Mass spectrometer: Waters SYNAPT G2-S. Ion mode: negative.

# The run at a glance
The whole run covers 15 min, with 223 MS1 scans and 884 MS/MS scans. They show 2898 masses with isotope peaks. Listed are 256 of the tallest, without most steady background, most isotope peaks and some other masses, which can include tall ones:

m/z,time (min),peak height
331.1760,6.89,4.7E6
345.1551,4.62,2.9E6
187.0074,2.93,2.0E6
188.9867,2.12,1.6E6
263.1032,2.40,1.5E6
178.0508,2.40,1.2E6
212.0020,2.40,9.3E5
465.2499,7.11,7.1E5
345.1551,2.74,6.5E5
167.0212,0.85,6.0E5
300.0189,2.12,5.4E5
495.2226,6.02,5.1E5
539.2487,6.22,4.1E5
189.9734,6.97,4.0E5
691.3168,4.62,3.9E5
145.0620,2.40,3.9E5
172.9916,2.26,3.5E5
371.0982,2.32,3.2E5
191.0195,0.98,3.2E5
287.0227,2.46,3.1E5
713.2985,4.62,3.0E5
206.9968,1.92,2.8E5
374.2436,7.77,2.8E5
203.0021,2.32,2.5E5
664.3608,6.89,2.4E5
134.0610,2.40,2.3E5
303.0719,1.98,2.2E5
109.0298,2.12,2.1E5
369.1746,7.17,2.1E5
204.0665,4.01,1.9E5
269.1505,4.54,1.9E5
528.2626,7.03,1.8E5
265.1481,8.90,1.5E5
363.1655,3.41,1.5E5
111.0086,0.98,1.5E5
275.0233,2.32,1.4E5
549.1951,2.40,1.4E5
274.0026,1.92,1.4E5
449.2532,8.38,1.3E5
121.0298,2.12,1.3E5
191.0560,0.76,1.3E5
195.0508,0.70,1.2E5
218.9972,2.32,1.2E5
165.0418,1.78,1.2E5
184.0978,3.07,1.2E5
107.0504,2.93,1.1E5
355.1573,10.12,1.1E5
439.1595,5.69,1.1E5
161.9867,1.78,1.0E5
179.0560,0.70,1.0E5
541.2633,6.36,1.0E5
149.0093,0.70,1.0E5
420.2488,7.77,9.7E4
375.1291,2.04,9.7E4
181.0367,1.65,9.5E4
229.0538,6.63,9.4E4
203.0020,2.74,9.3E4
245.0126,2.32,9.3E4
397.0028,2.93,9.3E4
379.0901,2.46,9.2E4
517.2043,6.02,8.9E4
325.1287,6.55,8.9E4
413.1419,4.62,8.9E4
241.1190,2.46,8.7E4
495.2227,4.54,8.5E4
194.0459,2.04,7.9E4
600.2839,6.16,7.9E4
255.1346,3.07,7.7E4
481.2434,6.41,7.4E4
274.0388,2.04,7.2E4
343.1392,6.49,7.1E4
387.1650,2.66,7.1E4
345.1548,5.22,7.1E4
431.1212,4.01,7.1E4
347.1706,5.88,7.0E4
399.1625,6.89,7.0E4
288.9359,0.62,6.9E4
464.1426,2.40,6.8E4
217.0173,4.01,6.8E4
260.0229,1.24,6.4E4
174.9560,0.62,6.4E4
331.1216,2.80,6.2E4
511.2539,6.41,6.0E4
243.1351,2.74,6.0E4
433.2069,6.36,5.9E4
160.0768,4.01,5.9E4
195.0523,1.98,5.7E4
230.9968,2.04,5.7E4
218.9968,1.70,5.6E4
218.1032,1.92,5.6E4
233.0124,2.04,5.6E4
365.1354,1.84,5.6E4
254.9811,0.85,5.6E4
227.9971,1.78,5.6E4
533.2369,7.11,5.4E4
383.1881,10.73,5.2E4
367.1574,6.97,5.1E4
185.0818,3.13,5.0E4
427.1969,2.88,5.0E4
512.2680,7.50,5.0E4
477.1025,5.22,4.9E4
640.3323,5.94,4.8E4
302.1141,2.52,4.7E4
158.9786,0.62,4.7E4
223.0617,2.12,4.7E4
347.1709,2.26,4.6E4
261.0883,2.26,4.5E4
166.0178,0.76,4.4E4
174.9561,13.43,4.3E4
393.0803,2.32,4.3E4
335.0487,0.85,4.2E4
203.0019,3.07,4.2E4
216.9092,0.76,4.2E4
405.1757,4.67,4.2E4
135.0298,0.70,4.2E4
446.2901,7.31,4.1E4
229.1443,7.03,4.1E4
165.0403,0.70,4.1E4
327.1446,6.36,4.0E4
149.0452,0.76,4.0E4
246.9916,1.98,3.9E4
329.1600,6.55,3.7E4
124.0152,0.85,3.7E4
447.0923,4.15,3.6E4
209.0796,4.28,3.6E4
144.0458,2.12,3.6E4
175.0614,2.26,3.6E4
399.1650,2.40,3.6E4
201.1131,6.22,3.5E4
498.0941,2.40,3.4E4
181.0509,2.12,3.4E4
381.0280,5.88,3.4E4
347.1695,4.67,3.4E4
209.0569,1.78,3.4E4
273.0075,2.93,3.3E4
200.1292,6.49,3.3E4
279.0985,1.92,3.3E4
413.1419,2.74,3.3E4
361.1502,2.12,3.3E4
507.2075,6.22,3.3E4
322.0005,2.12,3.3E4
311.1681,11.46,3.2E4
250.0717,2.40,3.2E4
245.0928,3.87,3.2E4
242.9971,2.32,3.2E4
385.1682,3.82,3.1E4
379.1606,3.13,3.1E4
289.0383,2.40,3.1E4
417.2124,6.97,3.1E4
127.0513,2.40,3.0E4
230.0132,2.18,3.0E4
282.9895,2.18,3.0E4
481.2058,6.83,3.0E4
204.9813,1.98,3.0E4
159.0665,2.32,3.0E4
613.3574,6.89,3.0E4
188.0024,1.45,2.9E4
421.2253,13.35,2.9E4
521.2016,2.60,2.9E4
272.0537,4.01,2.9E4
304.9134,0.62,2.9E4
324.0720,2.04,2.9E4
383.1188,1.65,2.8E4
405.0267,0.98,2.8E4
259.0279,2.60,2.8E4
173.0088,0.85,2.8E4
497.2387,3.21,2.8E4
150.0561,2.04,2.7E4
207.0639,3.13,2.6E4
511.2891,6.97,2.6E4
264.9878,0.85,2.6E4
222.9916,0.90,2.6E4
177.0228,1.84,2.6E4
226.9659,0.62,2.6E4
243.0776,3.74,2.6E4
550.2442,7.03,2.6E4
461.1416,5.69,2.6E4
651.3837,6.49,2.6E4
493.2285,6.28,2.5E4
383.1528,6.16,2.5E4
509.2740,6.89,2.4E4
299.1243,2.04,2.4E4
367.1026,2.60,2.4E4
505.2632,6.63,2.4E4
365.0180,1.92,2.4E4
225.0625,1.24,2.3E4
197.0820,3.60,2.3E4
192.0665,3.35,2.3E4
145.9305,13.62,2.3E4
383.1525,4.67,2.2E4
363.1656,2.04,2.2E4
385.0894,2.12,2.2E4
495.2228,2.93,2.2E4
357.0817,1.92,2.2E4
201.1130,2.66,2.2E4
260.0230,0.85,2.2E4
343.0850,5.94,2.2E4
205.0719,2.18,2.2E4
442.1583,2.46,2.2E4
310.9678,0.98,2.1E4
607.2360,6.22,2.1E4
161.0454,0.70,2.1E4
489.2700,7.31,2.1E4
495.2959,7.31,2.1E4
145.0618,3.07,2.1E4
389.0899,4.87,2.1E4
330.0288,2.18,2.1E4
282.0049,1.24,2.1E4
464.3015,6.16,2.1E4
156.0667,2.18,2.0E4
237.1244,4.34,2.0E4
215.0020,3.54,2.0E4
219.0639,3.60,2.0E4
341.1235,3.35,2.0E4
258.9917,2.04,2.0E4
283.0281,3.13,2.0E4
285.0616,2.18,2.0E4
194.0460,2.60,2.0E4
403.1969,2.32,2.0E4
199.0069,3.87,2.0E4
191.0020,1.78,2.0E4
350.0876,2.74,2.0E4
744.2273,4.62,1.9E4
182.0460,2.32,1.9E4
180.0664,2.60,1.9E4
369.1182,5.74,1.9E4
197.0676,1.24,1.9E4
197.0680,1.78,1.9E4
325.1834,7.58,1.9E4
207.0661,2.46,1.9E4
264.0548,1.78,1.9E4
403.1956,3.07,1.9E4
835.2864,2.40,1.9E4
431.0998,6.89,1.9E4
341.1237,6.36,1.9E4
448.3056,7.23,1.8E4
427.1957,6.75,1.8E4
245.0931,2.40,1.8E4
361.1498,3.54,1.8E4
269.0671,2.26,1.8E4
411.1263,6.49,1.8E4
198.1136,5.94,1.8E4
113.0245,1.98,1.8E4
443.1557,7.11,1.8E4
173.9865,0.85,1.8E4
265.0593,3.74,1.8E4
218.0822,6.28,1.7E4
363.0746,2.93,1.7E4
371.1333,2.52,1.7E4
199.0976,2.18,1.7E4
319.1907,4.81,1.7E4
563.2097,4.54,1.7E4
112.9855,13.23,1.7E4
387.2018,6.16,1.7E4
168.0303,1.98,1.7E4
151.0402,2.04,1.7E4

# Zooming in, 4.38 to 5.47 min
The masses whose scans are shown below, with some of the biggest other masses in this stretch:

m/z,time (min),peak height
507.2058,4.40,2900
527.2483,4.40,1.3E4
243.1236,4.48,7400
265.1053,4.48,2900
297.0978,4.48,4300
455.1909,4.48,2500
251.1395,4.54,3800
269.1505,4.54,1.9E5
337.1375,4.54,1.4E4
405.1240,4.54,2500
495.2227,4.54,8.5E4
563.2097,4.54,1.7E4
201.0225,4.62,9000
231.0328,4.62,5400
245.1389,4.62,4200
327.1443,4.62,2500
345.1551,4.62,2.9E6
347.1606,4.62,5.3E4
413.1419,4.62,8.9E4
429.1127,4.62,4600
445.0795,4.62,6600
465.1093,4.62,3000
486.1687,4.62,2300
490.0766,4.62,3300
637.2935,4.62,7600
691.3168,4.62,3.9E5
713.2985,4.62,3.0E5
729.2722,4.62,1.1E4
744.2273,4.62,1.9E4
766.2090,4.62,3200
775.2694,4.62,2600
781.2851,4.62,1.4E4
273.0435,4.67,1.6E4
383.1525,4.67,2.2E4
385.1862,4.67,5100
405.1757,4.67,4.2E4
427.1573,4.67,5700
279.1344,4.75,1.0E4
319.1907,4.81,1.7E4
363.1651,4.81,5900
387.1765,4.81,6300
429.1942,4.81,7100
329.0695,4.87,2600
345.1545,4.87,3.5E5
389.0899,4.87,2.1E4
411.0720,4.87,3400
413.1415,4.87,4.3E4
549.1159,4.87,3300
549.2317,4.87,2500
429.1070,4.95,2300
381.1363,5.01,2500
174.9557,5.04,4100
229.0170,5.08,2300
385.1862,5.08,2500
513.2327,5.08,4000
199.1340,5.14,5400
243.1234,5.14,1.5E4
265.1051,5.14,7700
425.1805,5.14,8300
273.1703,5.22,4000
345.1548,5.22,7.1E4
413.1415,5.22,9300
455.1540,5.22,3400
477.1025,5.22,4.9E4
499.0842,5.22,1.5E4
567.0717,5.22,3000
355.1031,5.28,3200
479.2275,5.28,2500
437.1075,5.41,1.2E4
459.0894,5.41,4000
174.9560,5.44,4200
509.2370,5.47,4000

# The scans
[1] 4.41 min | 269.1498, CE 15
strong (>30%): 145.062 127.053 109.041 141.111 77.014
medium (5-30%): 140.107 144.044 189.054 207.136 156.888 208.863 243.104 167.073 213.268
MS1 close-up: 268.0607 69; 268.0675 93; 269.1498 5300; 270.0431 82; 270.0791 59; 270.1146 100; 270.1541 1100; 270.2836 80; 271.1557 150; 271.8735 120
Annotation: Ion C13H21N2O4-, likely [M-H]- of C13H22N2O4; structure open. Likely class: Carboxylic acids and derivatives. A better scan would help confirm this.
Peak assignments:
- 77.014 C4HN2-
- 109.041 C5H5N2O-
- 127.053 C5H7N2O2-
- 140.107 C8H14NO-
- 145.062 C5H9N2O3-
- 167.073 C9H11O3-

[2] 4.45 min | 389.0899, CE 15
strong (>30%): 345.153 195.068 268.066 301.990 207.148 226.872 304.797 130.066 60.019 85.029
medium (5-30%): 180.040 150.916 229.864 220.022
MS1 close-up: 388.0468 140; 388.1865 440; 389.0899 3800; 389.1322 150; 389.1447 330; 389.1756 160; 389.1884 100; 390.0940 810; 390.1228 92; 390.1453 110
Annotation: Formula: undetermined. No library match.

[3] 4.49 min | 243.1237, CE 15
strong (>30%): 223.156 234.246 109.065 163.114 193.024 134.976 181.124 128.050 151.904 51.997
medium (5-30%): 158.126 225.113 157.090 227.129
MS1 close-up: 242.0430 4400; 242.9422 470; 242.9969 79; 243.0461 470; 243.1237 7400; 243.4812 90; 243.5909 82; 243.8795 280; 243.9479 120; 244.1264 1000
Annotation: Tentative composition C12H19O5-. Much of the strong signal is not assigned to this ion.

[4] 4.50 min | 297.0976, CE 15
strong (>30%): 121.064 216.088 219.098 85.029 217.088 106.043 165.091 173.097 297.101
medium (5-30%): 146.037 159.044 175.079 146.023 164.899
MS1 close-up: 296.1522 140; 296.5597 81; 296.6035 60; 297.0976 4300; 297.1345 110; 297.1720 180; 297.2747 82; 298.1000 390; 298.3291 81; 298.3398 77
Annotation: Tentative composition C12H16F3O5-. Another ion of the same compound would help confirm this.

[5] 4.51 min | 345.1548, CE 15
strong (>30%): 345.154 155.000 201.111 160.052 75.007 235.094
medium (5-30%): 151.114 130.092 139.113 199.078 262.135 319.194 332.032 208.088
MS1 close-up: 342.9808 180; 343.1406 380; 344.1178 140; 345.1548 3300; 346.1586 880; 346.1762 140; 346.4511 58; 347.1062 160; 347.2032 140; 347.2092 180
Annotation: Tentative composition C16H25O8-. A better scan would help confirm this.

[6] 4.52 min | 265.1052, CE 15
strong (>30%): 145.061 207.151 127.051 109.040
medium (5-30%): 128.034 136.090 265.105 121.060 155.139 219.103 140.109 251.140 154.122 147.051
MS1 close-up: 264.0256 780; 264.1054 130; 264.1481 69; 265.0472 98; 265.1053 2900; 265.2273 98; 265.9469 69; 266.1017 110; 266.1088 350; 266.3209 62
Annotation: Tentative composition C12H18NaO5-. Another ion of the same compound would help confirm this. Much of the strong signal is not assigned to this ion.

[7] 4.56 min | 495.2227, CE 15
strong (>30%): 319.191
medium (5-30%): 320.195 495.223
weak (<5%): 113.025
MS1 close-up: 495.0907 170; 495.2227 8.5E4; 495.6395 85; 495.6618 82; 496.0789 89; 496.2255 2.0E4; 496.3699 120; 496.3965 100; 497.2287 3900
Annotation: Ion C25H35O10-, likely [M-H]- of C25H36O10; structure open.
Peak assignments:
- 113.025 C5H5O3-
- 319.191 C19H27O4-
- 495.223 C25H35O10- (precursor)

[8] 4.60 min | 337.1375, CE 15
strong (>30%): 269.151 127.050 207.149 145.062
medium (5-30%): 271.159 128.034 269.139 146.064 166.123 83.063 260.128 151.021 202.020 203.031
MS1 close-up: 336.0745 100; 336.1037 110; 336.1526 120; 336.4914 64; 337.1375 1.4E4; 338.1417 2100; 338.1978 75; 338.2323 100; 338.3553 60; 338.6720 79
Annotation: Comes out with scan 1, and the two masses fit one molecule, C13H22N2O4, as [M-H]- there and [M-H+HCOONa]- here. The ion is then C14H22N2NaO6-.
Peak assignments:
- 127.050 C3H8N2NaO2-
- 128.034 C3H7NNaO3-
- 166.123 C10H16NO-
- 260.128 C13H19NNaO3-

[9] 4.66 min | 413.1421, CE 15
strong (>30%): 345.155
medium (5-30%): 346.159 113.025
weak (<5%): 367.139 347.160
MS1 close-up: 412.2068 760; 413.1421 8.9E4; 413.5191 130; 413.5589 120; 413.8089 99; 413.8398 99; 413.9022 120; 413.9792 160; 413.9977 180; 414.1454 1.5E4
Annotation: Comes out with scan 5, and the two masses fit one molecule, C16H26O8, as [M-H]- there and [M-H+HCOONa]- here. That would make the ion C17H26NaO10-.
Peak assignments:
- 113.025 C5H5O3-
- 367.139 C16H24NaO8-

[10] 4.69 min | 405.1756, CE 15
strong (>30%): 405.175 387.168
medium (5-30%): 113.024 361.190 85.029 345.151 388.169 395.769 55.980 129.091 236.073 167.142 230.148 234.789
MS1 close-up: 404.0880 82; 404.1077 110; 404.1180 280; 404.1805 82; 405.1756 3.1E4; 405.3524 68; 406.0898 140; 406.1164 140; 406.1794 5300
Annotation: Appears at about the same time as scan 9, and together they fit one molecule, C16H26O8, as [M-H+HCOONa]- there and [M+CH3COO]- here. So this ion is probably C18H29O10-.

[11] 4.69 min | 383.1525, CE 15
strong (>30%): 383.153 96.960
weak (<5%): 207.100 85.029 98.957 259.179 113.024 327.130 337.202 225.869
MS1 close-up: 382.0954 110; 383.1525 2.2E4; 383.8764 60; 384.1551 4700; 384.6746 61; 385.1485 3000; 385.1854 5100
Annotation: Ion C19H27O6S-, likely [M-H]- of C19H28O6S; structure open. Likely class: Steroids and steroid derivatives. A better scan would help confirm this.
Peak assignments:
- 85.029 C4H5O2-
- 96.960 HO4S-
- 113.024 C5H5O3-
- 327.130 C16H23O5S-
- 383.153 C19H27O6S- (precursor)
Ranked candidates for C19H28O6S [M-H]-:
- 3beta-sulfooxy-16alpha-hydroxy-androst-5-en-17-one, CC12CCC3C(CC=C4CC(OS(=O)(=O)O)CCC43C)C1CC(O)C2=O: 18%
- CC12CCC3C(C(O)C=C4CC(OS(=O)(=O)O)CCC43C)C1CCC2=O: 5%
- 11-ketoetiocholanolone sulfate, CC12CC(=O)C3C(CCC4CC(OS(=O)(=O)O)CCC43C)C1CCC2=O: 4%
- 19-hydroxy-17-oxoandrost-5-en-3-yl sulfuric acid, CC12CCC3C(CC=C4CC(OS(=O)(=O)O)CCC43CO)C1CCC2=O: 4%
- CC12CCC3C(CC=C4CC(O)(OS(=O)(=O)O)CCC43C)C1CCC2=O: 3%
- something else: 66%

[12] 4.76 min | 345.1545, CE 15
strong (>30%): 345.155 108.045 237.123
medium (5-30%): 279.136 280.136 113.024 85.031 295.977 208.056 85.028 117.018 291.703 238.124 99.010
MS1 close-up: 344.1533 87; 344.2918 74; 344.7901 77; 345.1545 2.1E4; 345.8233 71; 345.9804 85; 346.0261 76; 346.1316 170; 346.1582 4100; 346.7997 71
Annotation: Composition C16H25O8-; not identified further. A better scan would help confirm this.

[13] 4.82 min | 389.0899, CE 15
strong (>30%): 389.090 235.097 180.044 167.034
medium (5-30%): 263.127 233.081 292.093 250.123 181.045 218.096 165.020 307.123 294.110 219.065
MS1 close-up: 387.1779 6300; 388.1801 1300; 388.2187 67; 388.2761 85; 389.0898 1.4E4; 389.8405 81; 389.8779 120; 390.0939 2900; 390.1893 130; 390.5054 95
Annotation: Tentative composition C16H21O9S-.
Peak assignments:
- 165.020 C8H5O4-
- 167.034 C8H7O4-
- 219.065 C12H11O4-
- 233.081 C13H13O4-
- 235.097 C13H15O4-
- 263.127 C15H19O4-
- 389.090 C16H21O9S- (precursor)

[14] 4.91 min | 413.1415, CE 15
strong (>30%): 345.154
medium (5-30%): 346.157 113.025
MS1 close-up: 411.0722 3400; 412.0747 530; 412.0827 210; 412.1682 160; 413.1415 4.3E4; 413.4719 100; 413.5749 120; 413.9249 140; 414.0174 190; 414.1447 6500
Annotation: Ion C17H26NaO10-, likely [M-H+HCOONa]- of C16H26O8; structure open. Another ion of the same compound would help confirm this.
Peak assignments:
- 113.025 C5H5O3-

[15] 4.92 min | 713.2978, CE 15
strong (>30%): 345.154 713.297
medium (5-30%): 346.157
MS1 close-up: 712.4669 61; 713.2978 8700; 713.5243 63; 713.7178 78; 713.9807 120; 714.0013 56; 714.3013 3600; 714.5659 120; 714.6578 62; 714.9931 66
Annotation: This mass peaks at the same time as that of scan 9, and together they fit one molecule, C16H26O8, as [M-H+HCOONa]- there and [2M+Na-2H]- here. Going by this scan only: Formula candidates: C29H49N2O18-, score 0.26. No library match.

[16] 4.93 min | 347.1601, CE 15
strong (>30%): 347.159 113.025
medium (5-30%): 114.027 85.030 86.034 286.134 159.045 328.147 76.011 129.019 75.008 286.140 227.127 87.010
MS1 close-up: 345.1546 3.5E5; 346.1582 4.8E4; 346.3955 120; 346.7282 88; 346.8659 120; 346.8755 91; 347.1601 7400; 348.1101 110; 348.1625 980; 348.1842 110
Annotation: Formula: undetermined. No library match.

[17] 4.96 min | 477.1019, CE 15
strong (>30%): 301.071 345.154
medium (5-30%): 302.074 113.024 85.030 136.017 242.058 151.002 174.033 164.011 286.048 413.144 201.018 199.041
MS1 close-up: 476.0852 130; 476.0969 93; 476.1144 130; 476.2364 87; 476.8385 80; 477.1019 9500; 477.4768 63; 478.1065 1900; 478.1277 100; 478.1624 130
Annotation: Ion C22H21O12-, likely [M-H]- of C22H22O12; structure open.
Peak assignments:
- 85.030 C4H5O2-
- 113.024 C5H5O3-
- 199.041 C12H7O3-
- 301.071 C16H13O6-
Ranked candidates for C22H22O12 [M-H]-:
- Hesperetin 7-O-glucuronide, COc1ccc(C2CC(=O)c3c(O)cc(OC4OC(C(=O)O)C(O)C(O)C4O)cc3O2)cc1O: 10%
- something else: 90%

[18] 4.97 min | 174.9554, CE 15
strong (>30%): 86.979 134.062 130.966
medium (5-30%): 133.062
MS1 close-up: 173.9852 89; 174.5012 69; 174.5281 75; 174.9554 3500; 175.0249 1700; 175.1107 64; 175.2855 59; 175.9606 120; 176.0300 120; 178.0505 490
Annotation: Likely inorganic or metal-containing ion. A better scan would help confirm this.

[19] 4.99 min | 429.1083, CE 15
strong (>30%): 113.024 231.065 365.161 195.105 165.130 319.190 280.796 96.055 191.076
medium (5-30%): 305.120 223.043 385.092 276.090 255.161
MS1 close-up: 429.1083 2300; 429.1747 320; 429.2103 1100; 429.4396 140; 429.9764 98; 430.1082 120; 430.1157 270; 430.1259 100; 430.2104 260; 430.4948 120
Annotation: Formula: undetermined. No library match.

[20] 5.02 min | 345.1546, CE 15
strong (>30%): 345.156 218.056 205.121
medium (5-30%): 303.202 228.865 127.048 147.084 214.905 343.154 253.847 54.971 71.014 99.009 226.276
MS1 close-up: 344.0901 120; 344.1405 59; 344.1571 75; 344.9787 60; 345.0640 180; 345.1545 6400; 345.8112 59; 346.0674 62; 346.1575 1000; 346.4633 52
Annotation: Comes out with scan 14, and the two masses fit one molecule, C16H26O8, as [M-H+HCOONa]- there and [M-H]- here. So this ion is probably C16H25O8-.

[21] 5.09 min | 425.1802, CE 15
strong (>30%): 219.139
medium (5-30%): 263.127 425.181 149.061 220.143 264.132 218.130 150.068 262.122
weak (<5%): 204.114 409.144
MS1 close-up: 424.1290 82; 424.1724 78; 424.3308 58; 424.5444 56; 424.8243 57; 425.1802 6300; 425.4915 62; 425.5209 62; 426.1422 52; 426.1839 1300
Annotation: Ion C21H29O9-, likely [M-H]- of C21H30O9; structure open.
Peak assignments:
- 149.061 C9H9O2-
- 219.139 C14H19O2-
- 263.127 C15H19O4-
- 425.181 C21H29O9- (precursor)
Ranked candidates for C21H30O9 [M-H]-:
- gamma-CEHC Glc, Cc1c(OC2OC(CO)C(O)C(O)C2O)cc2c(c1C)OC(C)(CCC(=O)O)CC2: 44%
- something else: 56%

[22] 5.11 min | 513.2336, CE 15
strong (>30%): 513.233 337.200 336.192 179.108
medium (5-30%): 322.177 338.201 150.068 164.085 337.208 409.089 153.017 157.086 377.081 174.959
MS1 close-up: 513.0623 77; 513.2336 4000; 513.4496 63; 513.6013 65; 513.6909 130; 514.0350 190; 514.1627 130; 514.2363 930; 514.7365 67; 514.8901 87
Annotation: Tentative composition C25H37O11-.
Peak assignments:
- 157.086 C8H13O3-
- 179.108 C11H15O2-
- 337.200 C19H29O5-
- 513.233 C25H37O11- (precursor)

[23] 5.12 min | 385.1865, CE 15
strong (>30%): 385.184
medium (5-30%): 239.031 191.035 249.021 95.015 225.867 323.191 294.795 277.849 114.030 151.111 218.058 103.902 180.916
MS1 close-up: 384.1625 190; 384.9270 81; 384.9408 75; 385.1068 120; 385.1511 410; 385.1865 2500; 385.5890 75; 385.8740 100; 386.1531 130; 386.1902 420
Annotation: Formula: undetermined. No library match.

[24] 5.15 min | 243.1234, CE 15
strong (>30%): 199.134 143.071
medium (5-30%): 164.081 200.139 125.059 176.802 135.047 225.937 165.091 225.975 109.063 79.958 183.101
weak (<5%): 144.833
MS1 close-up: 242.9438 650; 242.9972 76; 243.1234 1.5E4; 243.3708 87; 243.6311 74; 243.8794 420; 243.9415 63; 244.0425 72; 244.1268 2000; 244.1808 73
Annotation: Composition C12H19O5-; not identified further. A better scan would help confirm this.
Peak assignments:
- 143.071 C7H11O3-
- 165.091 C10H13O2-
- 183.101 C10H15O3-
- 199.134 C11H19O3-

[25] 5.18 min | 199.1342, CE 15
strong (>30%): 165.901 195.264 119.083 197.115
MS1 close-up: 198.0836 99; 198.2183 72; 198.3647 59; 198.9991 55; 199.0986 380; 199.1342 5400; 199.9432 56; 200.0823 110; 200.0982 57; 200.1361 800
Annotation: Elutes with scan 24, which has this ion among its fragments, so it may be a piece formed before the scan. Going by this scan only: Composition C11H19O3-; not identified further. Possibly formed in the source. Much of the strong signal is not assigned to this ion.

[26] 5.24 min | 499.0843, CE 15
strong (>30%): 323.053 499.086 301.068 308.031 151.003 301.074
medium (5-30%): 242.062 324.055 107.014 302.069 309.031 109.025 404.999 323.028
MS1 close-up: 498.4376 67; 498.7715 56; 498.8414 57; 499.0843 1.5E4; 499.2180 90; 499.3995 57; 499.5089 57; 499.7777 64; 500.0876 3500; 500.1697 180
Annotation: This mass peaks at the same time as that of scan 17, and the two masses fit one molecule, C22H22O12, as [M-H]- there and [M+Na-2H]- here. So this ion is probably C22H20NaO12-.
Peak assignments:
- 301.068 C14H14NaO6-
- 301.074 C16H13O6-
- 323.028 C10H11O12-
- 323.053 C16H12NaO6-
- 499.086 C22H20NaO12- (precursor)

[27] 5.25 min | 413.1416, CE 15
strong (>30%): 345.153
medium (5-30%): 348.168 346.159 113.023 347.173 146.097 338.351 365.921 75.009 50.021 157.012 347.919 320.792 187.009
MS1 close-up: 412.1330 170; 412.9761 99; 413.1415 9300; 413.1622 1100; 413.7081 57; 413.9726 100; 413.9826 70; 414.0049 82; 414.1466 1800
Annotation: Ion C17H26NaO10-, likely [M-H+HCOONa]- of C16H26O8; structure open. Another ion of the same compound would help confirm this.
Peak assignments:
- 75.009 C2H3O3-
- 113.023 C3H6NaO3-
- 157.012 C4H6NaO5-

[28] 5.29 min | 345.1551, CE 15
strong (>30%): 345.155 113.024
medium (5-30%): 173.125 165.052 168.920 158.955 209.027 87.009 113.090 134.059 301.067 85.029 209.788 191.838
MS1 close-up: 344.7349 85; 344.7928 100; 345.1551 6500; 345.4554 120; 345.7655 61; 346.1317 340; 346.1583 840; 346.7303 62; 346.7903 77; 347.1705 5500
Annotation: Comes out with scan 27, and the two masses fit one molecule, C16H26O8, as [M-H+HCOONa]- there and [M-H]- here. That would make the ion C16H25O8-.

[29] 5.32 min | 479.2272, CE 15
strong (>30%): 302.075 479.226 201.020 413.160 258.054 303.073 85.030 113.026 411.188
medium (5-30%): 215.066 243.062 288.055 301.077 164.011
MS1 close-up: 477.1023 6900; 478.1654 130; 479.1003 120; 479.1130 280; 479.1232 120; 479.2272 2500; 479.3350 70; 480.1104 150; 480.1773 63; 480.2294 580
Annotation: Formula: undetermined. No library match.

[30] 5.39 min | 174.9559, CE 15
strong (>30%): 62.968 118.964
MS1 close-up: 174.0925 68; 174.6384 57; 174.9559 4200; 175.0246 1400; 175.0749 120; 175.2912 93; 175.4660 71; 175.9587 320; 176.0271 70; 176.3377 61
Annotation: Composition CH5O6P2-; not identified further. A better scan would help confirm this. Much of the strong signal is not assigned to this ion.

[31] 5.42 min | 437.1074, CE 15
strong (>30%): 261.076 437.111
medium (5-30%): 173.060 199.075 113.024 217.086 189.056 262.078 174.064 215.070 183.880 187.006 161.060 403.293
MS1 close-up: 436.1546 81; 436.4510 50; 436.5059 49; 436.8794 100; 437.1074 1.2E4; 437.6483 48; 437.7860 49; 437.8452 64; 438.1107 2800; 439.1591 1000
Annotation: Tentative composition C20H21O11-. A better scan would help confirm this.
Peak assignments:
- 113.024 C5H5O3-
- 161.060 C10H9O2-
- 173.060 C11H9O2-
- 189.056 C11H9O3-
- 215.070 C13H11O3-
- 217.086 C13H13O3-
- 261.076 C14H13O5-
- 437.111 C20H21O11- (precursor)

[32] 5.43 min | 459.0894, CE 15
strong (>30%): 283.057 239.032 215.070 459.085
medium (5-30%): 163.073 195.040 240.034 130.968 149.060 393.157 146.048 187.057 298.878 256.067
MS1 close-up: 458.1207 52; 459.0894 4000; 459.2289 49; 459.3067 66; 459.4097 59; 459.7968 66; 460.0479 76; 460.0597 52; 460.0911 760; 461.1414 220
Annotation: Tentative composition C20H20NaO11-. Another ion of the same compound would help confirm this.
Peak assignments:
- 149.060 C7H10NaO2-
- 163.073 C8H12NaO2-
- 215.070 C11H12NaO3-
- 239.032 C12H8NaO4-
- 283.057 C14H12NaO5-

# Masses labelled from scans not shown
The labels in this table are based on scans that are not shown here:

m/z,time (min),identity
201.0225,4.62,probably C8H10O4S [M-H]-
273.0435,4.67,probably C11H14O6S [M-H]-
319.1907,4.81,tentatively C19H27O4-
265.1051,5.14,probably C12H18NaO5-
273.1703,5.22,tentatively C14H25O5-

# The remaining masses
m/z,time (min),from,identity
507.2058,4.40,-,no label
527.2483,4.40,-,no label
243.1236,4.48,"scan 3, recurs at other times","tentatively C12H19O5- (the spectrum may be mixed) (perhaps background, or a peak's tail)"
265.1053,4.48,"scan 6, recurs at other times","tentatively C12H18NaO5- (the spectrum may be mixed) (perhaps background, or a peak's tail)"
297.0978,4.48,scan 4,tentatively C12H16F3O5-
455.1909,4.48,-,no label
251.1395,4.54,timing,probably [M-H-H2O]- of the molecule that gives 269.1505 (C13H22N2O4)
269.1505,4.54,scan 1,probably C13H22N2O4 [M-H]-
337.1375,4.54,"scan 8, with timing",probably [M-H+HCOONa]- of the molecule that gives 269.1505 (C13H22N2O4)
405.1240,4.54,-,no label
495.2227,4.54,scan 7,probably C25H36O10 [M-H]-
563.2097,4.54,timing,probably [M-H+HCOONa]- of the molecule that gives 495.2227 (C25H36O10)
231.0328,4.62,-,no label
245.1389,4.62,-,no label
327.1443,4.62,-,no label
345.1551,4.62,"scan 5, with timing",probably [M-H]- of the molecule that gives 413.1419 (C16H26O8)
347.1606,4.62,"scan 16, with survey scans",probably an isotope peak of 345.1551
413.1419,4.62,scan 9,probably C16H26O8 [M-H+HCOONa]-
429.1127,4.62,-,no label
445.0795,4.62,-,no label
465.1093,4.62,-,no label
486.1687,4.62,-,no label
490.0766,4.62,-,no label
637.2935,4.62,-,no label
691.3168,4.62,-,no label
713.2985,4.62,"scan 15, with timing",probably [2M+Na-2H]- of the molecule that gives 413.1419 (C16H26O8)
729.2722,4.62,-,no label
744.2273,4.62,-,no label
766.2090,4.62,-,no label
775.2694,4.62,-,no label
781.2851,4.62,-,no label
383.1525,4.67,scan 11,probably C19H28O6S [M-H]-
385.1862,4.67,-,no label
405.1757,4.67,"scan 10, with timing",probably [M+CH3COO]- of the molecule that gives 413.1419 (C16H26O8)
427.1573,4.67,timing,probably [M-H+CH3COONa]- of the molecule that gives 413.1419 (C16H26O8)
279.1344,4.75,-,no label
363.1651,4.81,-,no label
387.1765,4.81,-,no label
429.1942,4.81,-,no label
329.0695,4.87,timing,probably [M-H]- of the molecule that gives 389.0899 (tentatively C14H18O7S)
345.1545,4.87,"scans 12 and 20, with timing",probably [M-H]- of the molecule that gives 413.1415 (C16H26O8)
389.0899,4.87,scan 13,"tentatively C16H21O9S-, which with 329.0695 and 411.0720 fits [M+CH3COO]- of C14H18O7S"
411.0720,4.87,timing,probably [M-H+CH3COONa]- of the molecule that gives 389.0899 (tentatively C14H18O7S)
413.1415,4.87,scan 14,probably C16H26O8 [M-H+HCOONa]-
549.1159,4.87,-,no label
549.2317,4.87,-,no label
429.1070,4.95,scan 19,no label
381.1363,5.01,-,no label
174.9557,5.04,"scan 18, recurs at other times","probably an inorganic or metal-containing ion (perhaps background, or a peak's tail)"
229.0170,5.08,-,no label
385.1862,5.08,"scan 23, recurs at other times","no label (perhaps background, or a peak's tail)"
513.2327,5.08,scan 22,tentatively C25H37O11-
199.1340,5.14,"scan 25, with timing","C11H19O3-, probably an in-source fragment of the molecule that gives 243.1234 (C12H19O5-)"
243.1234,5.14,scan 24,probably C12H19O5-
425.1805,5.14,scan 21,probably C21H30O9 [M-H]-
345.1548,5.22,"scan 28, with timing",probably [M-H]- of the molecule that gives 413.1415 (C16H26O8)
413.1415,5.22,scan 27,probably C16H26O8 [M-H+HCOONa]-
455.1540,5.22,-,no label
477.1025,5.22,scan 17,probably C22H22O12 [M-H]-
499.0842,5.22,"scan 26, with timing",probably [M+Na-2H]- of the molecule that gives 477.1025 (C22H22O12)
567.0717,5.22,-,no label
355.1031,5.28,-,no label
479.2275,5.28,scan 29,no label
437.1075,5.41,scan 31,tentatively C20H21O11-
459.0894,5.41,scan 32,tentatively C20H20NaO11-
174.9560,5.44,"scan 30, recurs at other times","probably CH5O6P2- (the spectrum may be mixed) (perhaps background, or a peak's tail)"
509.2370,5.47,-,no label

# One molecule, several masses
- At 4.54 min, 3 masses probably come from one molecule, C13H22N2O4: 269.1505 [M-H]-, 337.1375 [M-H+HCOONa]- and 251.1395 [M-H-H2O]-.
- At 4.54 min, 2 masses probably come from one molecule, C25H36O10: 495.2227 [M-H]- and 563.2097 [M-H+HCOONa]-.
- At 4.62 min, 5 masses probably come from one molecule, C16H26O8: 413.1419 [M-H+HCOONa]-, 345.1551 [M-H]-, 405.1757 [M+CH3COO]-, 427.1573 [M-H+CH3COONa]- and 713.2985 [2M+Na-2H]-.
- At 4.87 min, 2 masses probably come from one molecule, C16H26O8: 413.1415 [M-H+HCOONa]- and 345.1545 [M-H]-.
- At 4.87 min, 3 masses probably come from one molecule, C14H18O7S: 389.0899 [M+CH3COO]-, 329.0695 [M-H]- and 411.0720 [M-H+CH3COONa]-.
- At 5.22 min, 2 masses probably come from one molecule, C22H22O12: 477.1025 [M-H]- and 499.0842 [M+Na-2H]-.
- At 5.22 min, 2 masses probably come from one molecule, C16H26O8: 413.1415 [M-H+HCOONa]- and 345.1548 [M-H]-.